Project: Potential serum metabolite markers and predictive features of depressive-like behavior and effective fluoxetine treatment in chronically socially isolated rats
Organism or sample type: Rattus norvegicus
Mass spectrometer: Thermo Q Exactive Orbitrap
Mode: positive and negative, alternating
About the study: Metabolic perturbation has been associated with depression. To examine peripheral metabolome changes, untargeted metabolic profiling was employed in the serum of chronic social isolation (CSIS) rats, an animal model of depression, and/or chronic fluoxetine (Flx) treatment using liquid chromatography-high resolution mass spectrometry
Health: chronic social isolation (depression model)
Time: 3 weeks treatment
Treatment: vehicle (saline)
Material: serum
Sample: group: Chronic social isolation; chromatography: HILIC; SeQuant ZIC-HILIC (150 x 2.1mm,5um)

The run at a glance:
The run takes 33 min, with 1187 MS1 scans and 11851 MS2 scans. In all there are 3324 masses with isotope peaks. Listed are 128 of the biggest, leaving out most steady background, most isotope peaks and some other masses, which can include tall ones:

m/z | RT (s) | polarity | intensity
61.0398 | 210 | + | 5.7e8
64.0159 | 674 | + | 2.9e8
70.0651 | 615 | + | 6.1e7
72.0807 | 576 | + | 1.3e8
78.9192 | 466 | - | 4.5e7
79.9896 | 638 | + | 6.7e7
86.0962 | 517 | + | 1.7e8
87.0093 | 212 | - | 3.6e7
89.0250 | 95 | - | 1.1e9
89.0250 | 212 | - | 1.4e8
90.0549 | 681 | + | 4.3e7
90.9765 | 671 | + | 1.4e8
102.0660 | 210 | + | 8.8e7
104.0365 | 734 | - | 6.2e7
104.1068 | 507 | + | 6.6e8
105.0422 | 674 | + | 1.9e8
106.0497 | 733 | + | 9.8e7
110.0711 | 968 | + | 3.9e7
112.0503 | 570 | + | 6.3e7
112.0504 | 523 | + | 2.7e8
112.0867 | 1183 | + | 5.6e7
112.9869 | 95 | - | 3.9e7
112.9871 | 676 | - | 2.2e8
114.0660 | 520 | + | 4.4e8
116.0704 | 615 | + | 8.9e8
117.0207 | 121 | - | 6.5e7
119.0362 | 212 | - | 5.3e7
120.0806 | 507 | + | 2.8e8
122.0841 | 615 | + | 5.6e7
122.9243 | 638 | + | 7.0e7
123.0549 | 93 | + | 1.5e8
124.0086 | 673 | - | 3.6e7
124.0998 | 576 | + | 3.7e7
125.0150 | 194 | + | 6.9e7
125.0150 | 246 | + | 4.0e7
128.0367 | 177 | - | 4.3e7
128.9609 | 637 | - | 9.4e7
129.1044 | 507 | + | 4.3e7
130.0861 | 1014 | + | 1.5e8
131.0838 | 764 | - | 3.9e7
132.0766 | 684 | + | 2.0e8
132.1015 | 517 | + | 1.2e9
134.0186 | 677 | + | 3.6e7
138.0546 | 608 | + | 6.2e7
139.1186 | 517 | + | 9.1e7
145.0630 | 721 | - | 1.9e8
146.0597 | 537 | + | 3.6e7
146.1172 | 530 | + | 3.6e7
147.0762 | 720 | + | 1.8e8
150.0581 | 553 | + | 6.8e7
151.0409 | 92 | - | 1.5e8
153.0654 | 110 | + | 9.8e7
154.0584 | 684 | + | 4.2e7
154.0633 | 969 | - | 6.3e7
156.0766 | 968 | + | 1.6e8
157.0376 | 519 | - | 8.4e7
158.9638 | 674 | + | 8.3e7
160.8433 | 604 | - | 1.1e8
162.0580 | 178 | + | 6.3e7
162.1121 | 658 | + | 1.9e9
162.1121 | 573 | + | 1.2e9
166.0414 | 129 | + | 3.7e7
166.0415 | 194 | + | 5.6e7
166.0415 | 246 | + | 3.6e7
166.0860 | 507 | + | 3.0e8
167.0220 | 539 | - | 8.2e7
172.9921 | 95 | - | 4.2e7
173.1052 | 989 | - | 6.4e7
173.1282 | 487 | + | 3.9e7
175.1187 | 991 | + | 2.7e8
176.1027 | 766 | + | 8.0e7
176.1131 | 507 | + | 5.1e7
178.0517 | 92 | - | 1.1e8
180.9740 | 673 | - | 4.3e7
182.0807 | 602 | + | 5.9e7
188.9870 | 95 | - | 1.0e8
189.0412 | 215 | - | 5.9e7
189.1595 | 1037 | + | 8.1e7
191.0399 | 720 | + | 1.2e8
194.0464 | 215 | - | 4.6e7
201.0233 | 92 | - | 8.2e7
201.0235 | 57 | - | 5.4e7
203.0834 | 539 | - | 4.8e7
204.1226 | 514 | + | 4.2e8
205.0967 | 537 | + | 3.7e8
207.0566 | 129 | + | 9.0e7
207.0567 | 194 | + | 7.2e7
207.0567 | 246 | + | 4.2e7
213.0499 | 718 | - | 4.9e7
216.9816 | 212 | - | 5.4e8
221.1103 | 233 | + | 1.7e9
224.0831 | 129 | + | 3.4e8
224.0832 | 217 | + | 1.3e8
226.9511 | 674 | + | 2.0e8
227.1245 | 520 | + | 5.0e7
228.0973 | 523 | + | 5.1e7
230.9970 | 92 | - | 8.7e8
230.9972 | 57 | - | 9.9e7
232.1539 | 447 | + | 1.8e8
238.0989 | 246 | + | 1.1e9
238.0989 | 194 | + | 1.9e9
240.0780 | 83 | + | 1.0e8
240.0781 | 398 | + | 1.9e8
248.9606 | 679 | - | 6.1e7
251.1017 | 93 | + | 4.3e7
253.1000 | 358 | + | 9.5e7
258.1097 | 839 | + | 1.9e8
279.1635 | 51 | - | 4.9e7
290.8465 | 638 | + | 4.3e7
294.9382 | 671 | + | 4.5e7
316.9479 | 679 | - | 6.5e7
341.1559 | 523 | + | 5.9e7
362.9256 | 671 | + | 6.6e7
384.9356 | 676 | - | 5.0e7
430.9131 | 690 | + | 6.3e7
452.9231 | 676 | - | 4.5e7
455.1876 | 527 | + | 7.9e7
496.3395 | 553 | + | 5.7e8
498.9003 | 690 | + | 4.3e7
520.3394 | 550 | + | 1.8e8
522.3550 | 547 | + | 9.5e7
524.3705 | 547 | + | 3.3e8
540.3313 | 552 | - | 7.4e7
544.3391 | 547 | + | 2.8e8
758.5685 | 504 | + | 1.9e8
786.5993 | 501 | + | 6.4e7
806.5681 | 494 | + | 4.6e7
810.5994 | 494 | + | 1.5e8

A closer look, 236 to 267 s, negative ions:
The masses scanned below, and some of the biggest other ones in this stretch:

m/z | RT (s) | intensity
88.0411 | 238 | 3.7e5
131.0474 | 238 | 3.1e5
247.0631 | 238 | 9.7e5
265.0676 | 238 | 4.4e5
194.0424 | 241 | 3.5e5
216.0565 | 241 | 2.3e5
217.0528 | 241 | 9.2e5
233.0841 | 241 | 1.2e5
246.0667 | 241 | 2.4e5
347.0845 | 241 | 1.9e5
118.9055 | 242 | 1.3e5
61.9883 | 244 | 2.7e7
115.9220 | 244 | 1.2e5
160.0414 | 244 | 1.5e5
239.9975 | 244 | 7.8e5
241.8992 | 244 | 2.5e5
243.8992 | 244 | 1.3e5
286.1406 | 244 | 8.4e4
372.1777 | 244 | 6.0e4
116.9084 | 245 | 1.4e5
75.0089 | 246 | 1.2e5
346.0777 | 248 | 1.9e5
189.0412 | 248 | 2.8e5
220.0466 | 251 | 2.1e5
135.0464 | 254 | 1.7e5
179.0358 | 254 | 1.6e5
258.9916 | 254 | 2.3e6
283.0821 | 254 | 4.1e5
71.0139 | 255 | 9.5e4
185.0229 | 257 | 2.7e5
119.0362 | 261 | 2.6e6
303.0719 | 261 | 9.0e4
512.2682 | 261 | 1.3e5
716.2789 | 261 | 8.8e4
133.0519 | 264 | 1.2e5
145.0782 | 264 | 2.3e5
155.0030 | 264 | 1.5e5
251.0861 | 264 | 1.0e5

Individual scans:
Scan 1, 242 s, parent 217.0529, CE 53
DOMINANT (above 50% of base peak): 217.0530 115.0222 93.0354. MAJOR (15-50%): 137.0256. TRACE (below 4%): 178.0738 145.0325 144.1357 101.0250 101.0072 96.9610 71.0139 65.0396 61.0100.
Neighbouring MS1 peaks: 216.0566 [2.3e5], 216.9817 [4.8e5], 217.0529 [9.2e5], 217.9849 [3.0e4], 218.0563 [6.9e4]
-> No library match. Tentative formulas, best first: C9H13O4S-, score 0.31.

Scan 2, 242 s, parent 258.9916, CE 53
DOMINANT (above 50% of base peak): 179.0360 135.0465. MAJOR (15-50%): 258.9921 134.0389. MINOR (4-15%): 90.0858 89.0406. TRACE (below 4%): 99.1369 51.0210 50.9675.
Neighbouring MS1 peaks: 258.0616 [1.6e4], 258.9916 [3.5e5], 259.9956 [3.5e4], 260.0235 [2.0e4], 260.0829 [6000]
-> Ion formula probably C9H7O7S-. The call may need more than this one scan.
Ranked candidates for C9H8O7S [M-H]-:
  0.08 caffeic acid 3-sulfate, O=C(O)C=Cc1ccc(O)c(OS(=O)(=O)O)c1
  0.07 Caffeic acid 4-O-sulfate, O=C(O)C=Cc1ccc(OS(=O)(=O)O)c(O)c1
  0.85 none of these
Assigned peaks:
  258.9921 = C9H7O7S- precursor
  179.0360 = C9H7O4- loss of SO3
  135.0465 = C8H7O2- loss of CO5S
  89.0406 = C7H5- loss of C2H2O7S

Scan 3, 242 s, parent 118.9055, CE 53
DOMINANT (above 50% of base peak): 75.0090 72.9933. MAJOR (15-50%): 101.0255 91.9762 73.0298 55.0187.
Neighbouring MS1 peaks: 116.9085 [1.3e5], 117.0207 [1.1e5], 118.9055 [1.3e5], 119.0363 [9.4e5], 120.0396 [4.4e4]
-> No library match. No confident formula. The spectrum may be mixed.

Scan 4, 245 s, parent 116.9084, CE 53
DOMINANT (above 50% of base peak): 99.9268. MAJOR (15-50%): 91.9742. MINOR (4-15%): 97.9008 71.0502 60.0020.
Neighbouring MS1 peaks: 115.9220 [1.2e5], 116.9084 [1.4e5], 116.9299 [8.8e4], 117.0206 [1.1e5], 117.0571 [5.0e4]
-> Likely inorganic or metal-containing ion. The spectrum may be mixed.

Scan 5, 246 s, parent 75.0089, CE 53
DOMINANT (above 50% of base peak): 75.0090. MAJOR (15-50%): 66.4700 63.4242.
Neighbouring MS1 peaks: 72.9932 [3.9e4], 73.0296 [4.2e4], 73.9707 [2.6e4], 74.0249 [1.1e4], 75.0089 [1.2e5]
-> The ion is C2H3O3-. Possibly formed in the source.

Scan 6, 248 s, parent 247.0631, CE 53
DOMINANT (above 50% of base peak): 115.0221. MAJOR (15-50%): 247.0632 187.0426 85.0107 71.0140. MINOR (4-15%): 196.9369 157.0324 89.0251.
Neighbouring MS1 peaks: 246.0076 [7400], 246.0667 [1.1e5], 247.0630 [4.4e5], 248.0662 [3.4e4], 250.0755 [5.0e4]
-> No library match. No confident formula. Neutral losses: C2H4O2 to 187.0426, C5H8O4 to 115.0221, C6H10O5 to 85.0107.

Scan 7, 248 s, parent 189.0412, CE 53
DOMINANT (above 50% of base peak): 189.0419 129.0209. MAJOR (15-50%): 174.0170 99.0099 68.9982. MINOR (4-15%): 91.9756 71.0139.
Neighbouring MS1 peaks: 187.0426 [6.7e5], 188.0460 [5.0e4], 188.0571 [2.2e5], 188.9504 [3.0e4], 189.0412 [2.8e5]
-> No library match. No confident formula. Neutral losses: C2H4O2 to 129.0209.

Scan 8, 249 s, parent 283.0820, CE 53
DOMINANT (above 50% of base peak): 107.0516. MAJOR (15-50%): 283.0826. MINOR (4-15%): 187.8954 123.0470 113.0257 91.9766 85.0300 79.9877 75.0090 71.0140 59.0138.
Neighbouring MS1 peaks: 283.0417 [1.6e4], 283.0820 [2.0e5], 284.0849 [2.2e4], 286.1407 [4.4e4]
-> Ion C13H15O7-, likely [M-H]- of C13H16O7; structure open.
Assigned peaks:
  283.0826 = C13H15O7- precursor
  113.0257 = C5H5O3- loss of C8H10O4
  107.0516 = C7H7O- loss of C6H8O6
  85.0300 = C4H5O2- loss of C9H10O5
  75.0090 = C2H3O3-
  71.0140 = C3H3O2-
  59.0138 = C2H3O2-

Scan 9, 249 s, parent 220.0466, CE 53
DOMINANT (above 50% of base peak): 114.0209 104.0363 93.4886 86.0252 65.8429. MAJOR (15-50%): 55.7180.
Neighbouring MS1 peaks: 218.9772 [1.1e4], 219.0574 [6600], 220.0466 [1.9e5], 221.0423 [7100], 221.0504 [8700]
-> Ion formula probably C7H10NO7-.
Ranked candidates for C7H11NO7 [M-H]-:
  0.05 O=CCC(O)NC(O)(CC(=O)O)C(=O)O
  0.04 N-formyl-3,4,5,6-tetrahydroxyoxane-2-carboxamide, O=CNC(=O)C1OC(O)C(O)C(O)C1O
  0.03 COC(=O)CN(CC(=O)O)C(O)C(=O)O
  0.88 none of these
Assigned peaks:
  114.0209 = C4H4NO3- loss of C3H6O4
  104.0363 = C3H6NO3- loss of C4H4O4
  86.0252 = C3H4NO2- loss of C4H6O5

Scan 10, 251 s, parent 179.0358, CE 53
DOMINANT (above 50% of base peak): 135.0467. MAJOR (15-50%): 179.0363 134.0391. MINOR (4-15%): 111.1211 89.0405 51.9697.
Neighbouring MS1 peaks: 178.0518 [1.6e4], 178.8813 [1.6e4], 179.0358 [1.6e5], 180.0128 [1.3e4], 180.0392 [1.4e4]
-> Appears at about the same time as scan 2, which has this ion among its fragments, so it may be a piece broken off in the ion source. Without that clue: Ion C9H7O4-, likely [M-H]- of C9H8O4; structure open.

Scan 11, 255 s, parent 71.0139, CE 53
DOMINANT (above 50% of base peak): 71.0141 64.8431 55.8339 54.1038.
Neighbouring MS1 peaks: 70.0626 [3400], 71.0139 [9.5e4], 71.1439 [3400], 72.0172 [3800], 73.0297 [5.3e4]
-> Ion formula probably C3H3O2-. Possibly formed in the source. Some main peaks are unassigned, so the spectrum may be mixed.

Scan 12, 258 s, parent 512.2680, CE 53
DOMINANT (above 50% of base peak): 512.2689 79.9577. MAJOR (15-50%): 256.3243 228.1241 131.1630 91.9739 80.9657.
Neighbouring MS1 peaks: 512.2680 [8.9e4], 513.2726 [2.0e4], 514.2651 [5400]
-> Ion formula probably C26H42NO7S-.
Assigned peaks:
  512.2689 = C26H42NO7S- precursor
  228.1241 = C11H18NO4-
  80.9657 = HO3S-

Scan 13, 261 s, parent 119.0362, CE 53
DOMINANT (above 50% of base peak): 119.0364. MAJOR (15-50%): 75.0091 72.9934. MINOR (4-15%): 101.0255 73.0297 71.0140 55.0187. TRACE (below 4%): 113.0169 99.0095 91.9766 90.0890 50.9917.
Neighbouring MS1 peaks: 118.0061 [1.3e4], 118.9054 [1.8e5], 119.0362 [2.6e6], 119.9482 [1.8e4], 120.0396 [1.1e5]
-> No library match. No confident formula. Neutral losses: H2O to 101.0255.

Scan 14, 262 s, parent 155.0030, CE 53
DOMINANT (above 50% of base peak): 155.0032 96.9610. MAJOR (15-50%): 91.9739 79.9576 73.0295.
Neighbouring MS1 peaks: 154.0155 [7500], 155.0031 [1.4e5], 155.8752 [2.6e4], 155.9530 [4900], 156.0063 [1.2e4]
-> Likely inorganic or metal-containing ion.

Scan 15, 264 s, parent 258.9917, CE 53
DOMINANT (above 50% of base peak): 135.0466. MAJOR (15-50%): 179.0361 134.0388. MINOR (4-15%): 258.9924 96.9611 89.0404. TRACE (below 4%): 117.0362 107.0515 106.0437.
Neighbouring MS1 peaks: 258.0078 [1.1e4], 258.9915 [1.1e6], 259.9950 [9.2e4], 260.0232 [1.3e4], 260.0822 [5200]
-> Ion formula probably C9H7O7S-. The call may need more than this one scan.
Ranked candidates for C9H8O7S [M-H]-:
  0.07 caffeic acid 3-sulfate, O=C(O)C=Cc1ccc(O)c(OS(=O)(=O)O)c1
  0.06 Caffeic acid 4-O-sulfate, O=C(O)C=Cc1ccc(OS(=O)(=O)O)c(O)c1
  0.87 none of these
Assigned peaks:
  258.9924 = C9H7O7S- precursor
  179.0361 = C9H7O4- loss of SO3
  135.0466 = C8H7O2- loss of CO5S
  96.9611 = HO4S- loss of C9H6O3
  89.0404 = C7H5- loss of C2H2O7S

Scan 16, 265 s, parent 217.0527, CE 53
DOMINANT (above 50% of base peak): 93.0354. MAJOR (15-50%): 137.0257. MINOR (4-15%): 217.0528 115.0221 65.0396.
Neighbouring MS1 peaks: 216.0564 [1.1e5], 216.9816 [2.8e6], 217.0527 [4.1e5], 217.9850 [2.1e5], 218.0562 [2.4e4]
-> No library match. No confident formula. The spectrum may be mixed.

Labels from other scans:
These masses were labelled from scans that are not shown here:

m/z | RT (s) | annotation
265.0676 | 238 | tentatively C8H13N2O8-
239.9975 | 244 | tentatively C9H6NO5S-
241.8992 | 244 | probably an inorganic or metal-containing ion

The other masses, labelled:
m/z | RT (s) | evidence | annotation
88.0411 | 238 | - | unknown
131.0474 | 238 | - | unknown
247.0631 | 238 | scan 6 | unknown
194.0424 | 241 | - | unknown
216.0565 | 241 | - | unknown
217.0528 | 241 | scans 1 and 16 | unknown
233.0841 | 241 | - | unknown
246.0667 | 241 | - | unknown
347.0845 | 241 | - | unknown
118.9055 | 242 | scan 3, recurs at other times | unknown (perhaps background, or a peak's tail)
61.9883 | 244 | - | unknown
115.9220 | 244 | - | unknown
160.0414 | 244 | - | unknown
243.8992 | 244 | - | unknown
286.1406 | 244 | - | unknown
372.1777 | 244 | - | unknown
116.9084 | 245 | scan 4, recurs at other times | probably an inorganic or metal-containing ion (perhaps background, or a peak's tail)
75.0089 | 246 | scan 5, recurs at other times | probably C2H3O3- (perhaps background, or a peak's tail)
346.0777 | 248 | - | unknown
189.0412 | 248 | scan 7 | unknown
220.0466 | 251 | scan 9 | tentatively C7H10NO7-
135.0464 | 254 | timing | probably an in-source fragment of the molecule that gives 258.9916 (tentatively C9H7O7S-)
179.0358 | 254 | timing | probably an in-source fragment of the molecule that gives 258.9916 (tentatively C9H7O7S-)
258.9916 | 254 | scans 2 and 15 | tentatively C9H7O7S-
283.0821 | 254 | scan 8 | probably C13H16O7 [M-H]-
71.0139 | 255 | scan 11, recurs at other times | tentatively C3H3O2- (the spectrum may be mixed) (perhaps background, or a peak's tail)
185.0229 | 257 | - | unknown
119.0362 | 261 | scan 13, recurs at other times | unknown (perhaps background, or a peak's tail)
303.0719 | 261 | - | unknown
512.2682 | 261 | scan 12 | tentatively C26H42NO7S-
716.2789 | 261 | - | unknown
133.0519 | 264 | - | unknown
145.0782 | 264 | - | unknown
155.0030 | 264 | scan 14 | probably an inorganic or metal-containing ion
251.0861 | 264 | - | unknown